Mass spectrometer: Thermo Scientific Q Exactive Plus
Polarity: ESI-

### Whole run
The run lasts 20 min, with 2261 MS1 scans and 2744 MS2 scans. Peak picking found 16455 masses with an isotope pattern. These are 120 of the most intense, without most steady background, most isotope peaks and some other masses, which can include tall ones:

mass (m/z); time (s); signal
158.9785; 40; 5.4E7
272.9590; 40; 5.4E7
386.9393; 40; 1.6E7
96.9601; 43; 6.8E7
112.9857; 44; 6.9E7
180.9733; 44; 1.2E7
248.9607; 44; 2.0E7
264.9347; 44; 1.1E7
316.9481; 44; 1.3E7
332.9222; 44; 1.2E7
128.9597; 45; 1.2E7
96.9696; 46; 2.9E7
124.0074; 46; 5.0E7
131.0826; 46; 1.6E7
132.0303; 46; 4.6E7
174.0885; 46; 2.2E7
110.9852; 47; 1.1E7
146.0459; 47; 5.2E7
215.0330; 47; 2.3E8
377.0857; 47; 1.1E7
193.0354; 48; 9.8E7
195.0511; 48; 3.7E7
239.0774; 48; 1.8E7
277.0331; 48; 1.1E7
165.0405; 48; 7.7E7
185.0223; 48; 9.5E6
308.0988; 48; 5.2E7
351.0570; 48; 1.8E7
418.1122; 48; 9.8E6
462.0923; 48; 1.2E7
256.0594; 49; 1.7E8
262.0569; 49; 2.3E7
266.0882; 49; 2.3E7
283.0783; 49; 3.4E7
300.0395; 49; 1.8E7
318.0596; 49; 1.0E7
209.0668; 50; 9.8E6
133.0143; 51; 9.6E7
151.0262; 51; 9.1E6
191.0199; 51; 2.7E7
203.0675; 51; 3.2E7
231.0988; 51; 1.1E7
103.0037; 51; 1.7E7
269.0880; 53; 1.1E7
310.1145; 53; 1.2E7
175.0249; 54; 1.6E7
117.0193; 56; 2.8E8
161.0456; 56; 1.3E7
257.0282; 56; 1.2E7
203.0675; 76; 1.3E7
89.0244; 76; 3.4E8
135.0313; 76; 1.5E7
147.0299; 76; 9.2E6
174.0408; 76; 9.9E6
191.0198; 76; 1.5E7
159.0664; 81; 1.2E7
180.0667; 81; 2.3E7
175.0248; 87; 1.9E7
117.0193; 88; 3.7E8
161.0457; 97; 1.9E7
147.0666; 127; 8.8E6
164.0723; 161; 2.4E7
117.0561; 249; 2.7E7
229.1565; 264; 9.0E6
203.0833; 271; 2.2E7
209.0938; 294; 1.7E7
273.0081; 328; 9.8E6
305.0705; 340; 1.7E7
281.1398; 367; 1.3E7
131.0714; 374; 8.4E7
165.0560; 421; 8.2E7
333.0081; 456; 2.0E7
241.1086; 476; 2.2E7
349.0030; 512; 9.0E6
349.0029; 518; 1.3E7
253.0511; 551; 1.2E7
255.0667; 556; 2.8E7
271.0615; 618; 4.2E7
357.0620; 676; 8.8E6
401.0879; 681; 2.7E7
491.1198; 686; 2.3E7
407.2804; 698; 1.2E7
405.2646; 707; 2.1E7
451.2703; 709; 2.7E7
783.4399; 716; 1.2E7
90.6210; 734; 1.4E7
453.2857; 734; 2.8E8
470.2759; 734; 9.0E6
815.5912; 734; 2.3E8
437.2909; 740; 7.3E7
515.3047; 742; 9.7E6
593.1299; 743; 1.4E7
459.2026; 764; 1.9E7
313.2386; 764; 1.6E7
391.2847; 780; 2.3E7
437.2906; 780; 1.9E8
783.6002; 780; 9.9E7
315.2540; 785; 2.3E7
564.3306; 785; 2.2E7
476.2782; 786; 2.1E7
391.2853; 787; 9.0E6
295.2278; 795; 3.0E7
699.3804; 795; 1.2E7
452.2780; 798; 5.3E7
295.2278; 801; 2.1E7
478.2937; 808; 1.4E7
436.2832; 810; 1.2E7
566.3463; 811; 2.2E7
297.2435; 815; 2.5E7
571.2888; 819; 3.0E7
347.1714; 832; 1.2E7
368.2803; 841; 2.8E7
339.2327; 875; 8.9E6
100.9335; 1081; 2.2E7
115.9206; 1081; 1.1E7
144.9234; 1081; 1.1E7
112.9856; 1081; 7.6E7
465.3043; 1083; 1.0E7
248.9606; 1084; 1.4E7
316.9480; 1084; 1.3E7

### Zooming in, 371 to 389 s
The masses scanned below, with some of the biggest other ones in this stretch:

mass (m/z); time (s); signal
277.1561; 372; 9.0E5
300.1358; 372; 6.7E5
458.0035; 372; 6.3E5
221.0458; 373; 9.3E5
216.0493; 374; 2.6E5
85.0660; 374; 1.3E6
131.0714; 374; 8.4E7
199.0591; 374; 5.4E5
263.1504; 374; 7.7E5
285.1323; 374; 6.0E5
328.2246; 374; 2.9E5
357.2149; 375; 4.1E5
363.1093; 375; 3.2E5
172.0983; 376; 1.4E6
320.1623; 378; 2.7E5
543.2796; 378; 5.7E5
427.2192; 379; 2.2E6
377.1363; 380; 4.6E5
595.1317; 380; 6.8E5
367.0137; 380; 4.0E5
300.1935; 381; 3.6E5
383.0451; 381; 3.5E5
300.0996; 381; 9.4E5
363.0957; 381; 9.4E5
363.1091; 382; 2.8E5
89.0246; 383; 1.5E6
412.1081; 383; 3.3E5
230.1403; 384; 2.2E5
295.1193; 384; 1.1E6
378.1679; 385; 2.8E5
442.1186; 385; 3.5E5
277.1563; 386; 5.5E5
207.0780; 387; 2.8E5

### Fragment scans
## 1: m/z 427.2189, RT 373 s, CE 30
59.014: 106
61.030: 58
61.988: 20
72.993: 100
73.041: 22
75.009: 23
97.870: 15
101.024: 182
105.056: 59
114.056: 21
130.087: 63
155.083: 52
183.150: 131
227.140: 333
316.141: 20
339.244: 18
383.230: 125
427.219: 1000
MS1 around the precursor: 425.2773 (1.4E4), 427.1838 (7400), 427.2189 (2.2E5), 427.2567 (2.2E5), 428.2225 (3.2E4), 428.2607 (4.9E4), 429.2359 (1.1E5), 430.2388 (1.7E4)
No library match. Ranked ion formulas (unconfirmed): C19H31N4O7-, score 0.17. Precursor loses CO2 to 383.230. The spectrum may be mixed.

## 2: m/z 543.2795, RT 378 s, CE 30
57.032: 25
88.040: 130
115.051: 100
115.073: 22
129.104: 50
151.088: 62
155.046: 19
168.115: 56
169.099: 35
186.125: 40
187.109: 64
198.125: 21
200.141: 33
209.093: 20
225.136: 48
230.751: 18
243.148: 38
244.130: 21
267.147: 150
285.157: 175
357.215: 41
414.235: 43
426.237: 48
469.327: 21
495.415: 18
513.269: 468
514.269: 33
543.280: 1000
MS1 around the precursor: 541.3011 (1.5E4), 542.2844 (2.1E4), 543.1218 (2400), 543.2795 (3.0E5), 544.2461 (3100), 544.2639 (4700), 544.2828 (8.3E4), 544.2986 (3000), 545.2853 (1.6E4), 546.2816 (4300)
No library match. Formula: undetermined. Precursor loses CH2O to 513.269.

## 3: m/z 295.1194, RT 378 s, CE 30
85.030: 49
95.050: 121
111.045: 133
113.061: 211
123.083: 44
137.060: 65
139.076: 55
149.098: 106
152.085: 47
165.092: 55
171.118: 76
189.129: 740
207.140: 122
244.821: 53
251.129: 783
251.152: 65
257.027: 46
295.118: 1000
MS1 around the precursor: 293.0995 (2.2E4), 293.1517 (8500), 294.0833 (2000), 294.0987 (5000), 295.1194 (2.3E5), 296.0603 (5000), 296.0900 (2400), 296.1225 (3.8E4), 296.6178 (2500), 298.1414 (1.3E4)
C15H19O6-; most likely C15H20O6 as [M-H]-. No structure assigned. Confidence 0.97. Class: Prenol lipids.
Ranked candidates for C15H20O6 [M-H]-:
10% CC(C=CC1(O)C2(C)CC(O)CC1(C)C(=O)O2)=CC(=O)O
90% not listed
Peaks:
295.118 C15H19O6- (precursor)
251.129 C14H19O4- loss of CO2
207.140 C13H19O2- loss of C2O4
189.129 C13H17O-
171.118 C13H15-
165.092 C10H13O2-
149.098 C10H13O-
139.076 C8H11O2-
137.060 C8H9O2-
123.083 C8H11O-
113.061 C6H9O2-
111.045 C6H7O2-
95.050 C6H7O-
85.030 C4H5O2-

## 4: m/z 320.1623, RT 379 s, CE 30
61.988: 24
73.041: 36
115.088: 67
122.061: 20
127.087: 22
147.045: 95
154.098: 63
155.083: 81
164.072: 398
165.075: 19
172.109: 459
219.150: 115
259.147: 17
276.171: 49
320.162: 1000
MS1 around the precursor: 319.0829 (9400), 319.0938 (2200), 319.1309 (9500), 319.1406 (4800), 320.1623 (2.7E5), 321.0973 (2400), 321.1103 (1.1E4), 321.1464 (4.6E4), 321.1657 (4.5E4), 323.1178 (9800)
Composition C16H22N3O4-; not identified further. Confidence 1.00.
Peaks:
320.162 C16H22N3O4- (precursor)
276.171 C15H22N3O2- loss of CO2
219.150 C13H19N2O-
172.109 C7H14N3O2-
164.072 C9H10NO2-
155.083 C7H11N2O2-
154.098 C7H12N3O-
147.045 C9H7O2-
127.087 C6H11N2O-
122.061 C7H8NO-
115.088 C5H11N2O-
73.041 C2H5N2O-

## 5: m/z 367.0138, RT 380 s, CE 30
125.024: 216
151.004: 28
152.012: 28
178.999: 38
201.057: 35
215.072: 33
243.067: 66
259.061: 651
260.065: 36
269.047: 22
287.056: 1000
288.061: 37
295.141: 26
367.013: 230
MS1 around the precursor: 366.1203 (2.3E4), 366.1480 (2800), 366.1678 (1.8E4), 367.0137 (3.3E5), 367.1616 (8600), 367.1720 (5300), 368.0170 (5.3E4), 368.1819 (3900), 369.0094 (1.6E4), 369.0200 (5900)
C15H11O9S-; most likely C15H12O9S as [M-H]-. No structure assigned. Confidence 1.00.
Peaks:
367.013 C15H11O9S- (precursor)
287.056 C15H11O6- loss of SO3
259.061 C14H11O5-
243.067 C14H11O4-
125.024 C6H5O3-

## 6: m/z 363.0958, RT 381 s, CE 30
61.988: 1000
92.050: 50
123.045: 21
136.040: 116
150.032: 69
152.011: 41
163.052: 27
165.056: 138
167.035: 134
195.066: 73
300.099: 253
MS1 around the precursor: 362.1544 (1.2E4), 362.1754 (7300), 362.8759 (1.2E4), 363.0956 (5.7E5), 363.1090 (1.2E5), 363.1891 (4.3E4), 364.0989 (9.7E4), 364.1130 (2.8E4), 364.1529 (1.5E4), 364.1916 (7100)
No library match. Ranked ion formulas (unconfirmed): C15H15N4O7-, score 0.24; C13H20N2O8P-, score 0.19.

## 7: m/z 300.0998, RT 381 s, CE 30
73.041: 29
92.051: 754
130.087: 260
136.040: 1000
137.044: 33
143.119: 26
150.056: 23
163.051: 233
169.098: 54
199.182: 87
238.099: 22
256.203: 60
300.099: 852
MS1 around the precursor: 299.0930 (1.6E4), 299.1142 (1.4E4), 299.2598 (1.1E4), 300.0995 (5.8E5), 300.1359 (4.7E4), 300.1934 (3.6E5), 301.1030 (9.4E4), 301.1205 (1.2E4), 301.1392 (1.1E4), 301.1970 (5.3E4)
Composition C15H14N3O4-; not identified further. Confidence 0.93.
Peaks:
300.099 C15H14N3O4- (precursor)
163.051 C8H7N2O2-
136.040 C7H6NO2-
92.051 C6H6N-

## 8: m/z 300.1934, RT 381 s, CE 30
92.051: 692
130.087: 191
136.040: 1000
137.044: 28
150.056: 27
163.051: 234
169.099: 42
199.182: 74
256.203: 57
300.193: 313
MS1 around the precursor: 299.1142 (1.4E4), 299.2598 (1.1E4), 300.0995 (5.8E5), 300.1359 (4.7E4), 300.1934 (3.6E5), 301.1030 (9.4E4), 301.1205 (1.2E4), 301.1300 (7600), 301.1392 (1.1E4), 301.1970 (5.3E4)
C14H26N3O4-; most likely C14H27N3O4 as [M-H]-. No structure assigned. This scan alone may not settle the call. Confidence 0.92. The spectrum may be mixed.
Peaks:
300.193 C14H26N3O4- (precursor)
256.203 C13H26N3O2- loss of CO2
199.182 C11H23N2O-
169.099 C8H13N2O2-
163.051 C8H7N2O2-
136.040 C7H6NO2-
130.087 C6H12NO2-
92.051 C6H6N-

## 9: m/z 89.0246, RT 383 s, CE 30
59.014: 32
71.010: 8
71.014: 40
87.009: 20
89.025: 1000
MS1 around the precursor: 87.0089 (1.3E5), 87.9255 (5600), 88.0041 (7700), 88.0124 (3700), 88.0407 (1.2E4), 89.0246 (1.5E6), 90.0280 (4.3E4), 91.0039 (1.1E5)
C3H5O3-; most likely C3H6O3 as [M-H]-. No structure assigned. Confidence 0.94.
Peaks:
89.025 C3H5O3- (precursor)
71.014 C3H3O2- loss of H2O
59.014 C2H3O2- loss of CH2O

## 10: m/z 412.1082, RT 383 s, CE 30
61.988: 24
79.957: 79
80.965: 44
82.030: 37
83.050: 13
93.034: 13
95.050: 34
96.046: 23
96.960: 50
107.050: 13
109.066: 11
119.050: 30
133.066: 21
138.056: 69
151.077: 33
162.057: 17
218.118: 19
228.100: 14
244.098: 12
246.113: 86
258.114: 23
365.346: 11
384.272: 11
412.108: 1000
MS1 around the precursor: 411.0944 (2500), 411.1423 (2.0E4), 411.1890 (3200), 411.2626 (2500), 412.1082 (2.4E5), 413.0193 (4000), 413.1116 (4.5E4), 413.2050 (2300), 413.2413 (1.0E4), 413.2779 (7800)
The ion is best explained as C18H22NO8S-.
Peaks:
412.108 C18H22NO8S- (precursor)
258.114 C15H16NO3-
246.113 C14H16NO3-
244.098 C14H14NO3-
228.100 C11H16O5-•
218.118 C13H16NO2-
162.057 C9H8NO2-
151.077 C9H11O2-
138.056 C7H8NO2-
133.066 C9H9O-
119.050 C8H7O-
109.066 C7H9O-
107.050 C7H7O-
96.960 HO4S-
96.046 C5H6NO-
95.050 C6H7O-
93.034 C6H5O-
83.050 C5H7O-
82.030 C4H4NO-
80.965 HO3S-

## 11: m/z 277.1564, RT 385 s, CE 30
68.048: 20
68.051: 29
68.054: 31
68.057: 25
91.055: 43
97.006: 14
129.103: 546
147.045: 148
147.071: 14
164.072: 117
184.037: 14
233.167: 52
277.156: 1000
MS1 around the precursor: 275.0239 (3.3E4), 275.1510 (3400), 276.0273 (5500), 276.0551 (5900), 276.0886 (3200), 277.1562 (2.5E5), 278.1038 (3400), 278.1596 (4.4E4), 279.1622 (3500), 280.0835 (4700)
Composition C15H21N2O3-; not identified further. Confidence 1.00. Class: Carboxylic acids and derivatives.
Peaks:
277.156 C15H21N2O3- (precursor)
233.167 C14H21N2O- loss of CO2
164.072 C9H10NO2-
147.045 C9H7O2-
129.103 C6H13N2O-
91.055 C7H7-
68.051 C4H6N-

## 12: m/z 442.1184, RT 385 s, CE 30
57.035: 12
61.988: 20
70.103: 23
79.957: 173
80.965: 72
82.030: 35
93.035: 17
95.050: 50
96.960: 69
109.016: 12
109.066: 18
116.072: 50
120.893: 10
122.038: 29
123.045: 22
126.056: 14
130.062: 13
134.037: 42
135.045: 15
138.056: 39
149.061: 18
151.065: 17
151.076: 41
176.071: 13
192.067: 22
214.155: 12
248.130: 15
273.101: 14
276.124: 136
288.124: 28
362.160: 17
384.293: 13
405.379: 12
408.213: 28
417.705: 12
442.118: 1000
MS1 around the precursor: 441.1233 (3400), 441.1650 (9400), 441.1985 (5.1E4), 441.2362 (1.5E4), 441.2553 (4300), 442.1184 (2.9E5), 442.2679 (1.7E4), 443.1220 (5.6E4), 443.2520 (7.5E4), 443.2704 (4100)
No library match. Ranked ion formulas (unconfirmed): C19H24NO9S-, score 0.85. Under C19H24NO9S-: assigned ions: 362.160 C19H24NO6-, 288.124 C16H18NO4-, 276.124 C15H18NO4-, 248.130 C14H18NO3-, 192.067 C10H10NO3-, 176.071 C10H10NO2-, 151.076 C9H11O2-, 149.061 C9H9O2-, 138.056 C7H8NO2-, 135.045 C8H7O2-, 126.056 C6H8NO2-, 123.045 C7H7O2-, 116.072 C5H10NO2-, 109.066 C7H9O-, 96.960 HO4S-, 95.050 C6H7O-, 93.035 C6H5O-, 82.030 C4H4NO-, 80.965 HO3S-, 57.035 C3H5O-.

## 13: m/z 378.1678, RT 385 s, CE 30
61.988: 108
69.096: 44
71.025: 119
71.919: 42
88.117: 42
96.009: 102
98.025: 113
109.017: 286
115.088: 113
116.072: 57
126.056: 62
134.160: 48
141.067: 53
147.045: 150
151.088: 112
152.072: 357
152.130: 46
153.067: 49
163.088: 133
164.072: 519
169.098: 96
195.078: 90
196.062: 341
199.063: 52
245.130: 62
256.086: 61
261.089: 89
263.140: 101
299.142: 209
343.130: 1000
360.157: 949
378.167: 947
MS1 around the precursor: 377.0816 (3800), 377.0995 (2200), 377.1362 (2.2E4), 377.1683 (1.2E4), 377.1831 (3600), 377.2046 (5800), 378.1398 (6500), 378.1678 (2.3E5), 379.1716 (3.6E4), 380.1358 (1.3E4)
Composition C18H24N3O6-; not identified further. Confidence 1.00.
Peaks:
378.167 C18H24N3O6- (precursor)
360.157 C18H22N3O5- loss of H2O
343.130 C18H19N2O5- loss of H2O + NH3
299.142 C17H19N2O3- loss of CH5NO3
263.140 C14H19N2O3-
261.089 C13H13N2O4-
245.130 C14H17N2O2-
196.062 C9H10NO4-
195.078 C9H11N2O3-
169.098 C8H13N2O2-
164.072 C9H10NO2-
163.088 C9H11N2O-
153.067 C7H9N2O2-
152.072 C8H10NO2-
151.088 C8H11N2O-
147.045 C9H7O2-
141.067 C6H9N2O2-
126.056 C6H8NO2-
116.072 C5H10NO2-
115.088 C5H11N2O-
109.017 C5H3NO2-•
98.025 C4H4NO2-
96.009 C4H2NO2-
71.025 C2H3N2O-

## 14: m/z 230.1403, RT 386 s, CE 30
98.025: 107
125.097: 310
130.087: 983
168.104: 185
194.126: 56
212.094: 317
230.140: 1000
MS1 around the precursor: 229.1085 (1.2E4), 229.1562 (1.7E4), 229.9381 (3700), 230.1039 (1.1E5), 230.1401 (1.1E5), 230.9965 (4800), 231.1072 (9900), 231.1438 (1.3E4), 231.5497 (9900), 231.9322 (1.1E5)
C11H20NO4-; most likely C11H21NO4 as [M-H]-. No structure assigned. Confidence 0.87. The spectrum may be mixed.
Peaks:
230.140 C11H20NO4- (precursor)
168.104 C9H14NO2- loss of C2H6O2
130.087 C6H12NO2-
125.097 C8H13O-
98.025 C4H4NO2-

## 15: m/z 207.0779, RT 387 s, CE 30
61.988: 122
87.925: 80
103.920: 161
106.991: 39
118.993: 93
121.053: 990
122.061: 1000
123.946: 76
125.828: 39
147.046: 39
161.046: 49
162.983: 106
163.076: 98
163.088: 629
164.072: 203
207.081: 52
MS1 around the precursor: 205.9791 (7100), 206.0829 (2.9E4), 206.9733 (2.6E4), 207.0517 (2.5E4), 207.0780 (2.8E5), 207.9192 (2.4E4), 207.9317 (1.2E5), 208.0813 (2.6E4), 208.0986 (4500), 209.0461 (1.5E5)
Tentative composition C10H11N2O3-. Confidence 0.83.
Peaks:
164.072 C9H10NO2- loss of HNCO
163.088 C9H11N2O- loss of CO2
122.061 C7H8NO- loss of C3H3NO2
121.053 C7H7NO-•

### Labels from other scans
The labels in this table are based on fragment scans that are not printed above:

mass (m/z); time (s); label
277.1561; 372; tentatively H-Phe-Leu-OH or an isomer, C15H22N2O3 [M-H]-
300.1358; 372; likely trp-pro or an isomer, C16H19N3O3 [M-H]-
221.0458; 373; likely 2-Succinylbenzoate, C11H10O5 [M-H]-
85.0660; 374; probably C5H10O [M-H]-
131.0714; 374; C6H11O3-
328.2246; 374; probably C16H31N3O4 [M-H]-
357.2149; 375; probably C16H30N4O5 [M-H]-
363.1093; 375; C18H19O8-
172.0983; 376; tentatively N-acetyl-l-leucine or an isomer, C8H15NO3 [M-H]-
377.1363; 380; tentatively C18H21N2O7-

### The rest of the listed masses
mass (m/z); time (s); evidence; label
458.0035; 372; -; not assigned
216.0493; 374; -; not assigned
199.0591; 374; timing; probably [M-H+HCOONa]- of the molecule that gives 131.0714 (C6H12O3)
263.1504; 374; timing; probably [2M-H]- of the molecule that gives 131.0714 (C6H12O3)
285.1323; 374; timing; probably [2M+Na-2H]- of the molecule that gives 131.0714 (C6H12O3)
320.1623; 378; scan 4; C16H22N3O4-
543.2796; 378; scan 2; not assigned
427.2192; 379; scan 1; not assigned
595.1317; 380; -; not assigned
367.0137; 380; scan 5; probably C15H12O9S [M-H]-
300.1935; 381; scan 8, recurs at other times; probably C14H27N3O4 [M-H]- (the spectrum may be mixed) (perhaps background, or a peak's tail)
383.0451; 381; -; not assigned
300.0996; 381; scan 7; C15H14N3O4-
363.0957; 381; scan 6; not assigned
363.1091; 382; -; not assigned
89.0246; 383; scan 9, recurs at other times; probably C3H6O3 [M-H]- (perhaps background, or a peak's tail)
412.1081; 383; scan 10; C18H22NO8S-
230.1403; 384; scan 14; probably C11H21NO4 [M-H]- (the spectrum may be mixed)
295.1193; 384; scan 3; probably C15H20O6 [M-H]-
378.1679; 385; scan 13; C18H24N3O6-
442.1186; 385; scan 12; not assigned
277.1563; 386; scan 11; C15H21N2O3-
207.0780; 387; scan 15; tentatively C10H11N2O3-

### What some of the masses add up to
- At 374 s, 4 masses probably come from one molecule, C6H12O3: 131.0714 [M-H]-, 199.0591 [M-H+HCOONa]-, 263.1504 [2M-H]- and 285.1323 [2M+Na-2H]-.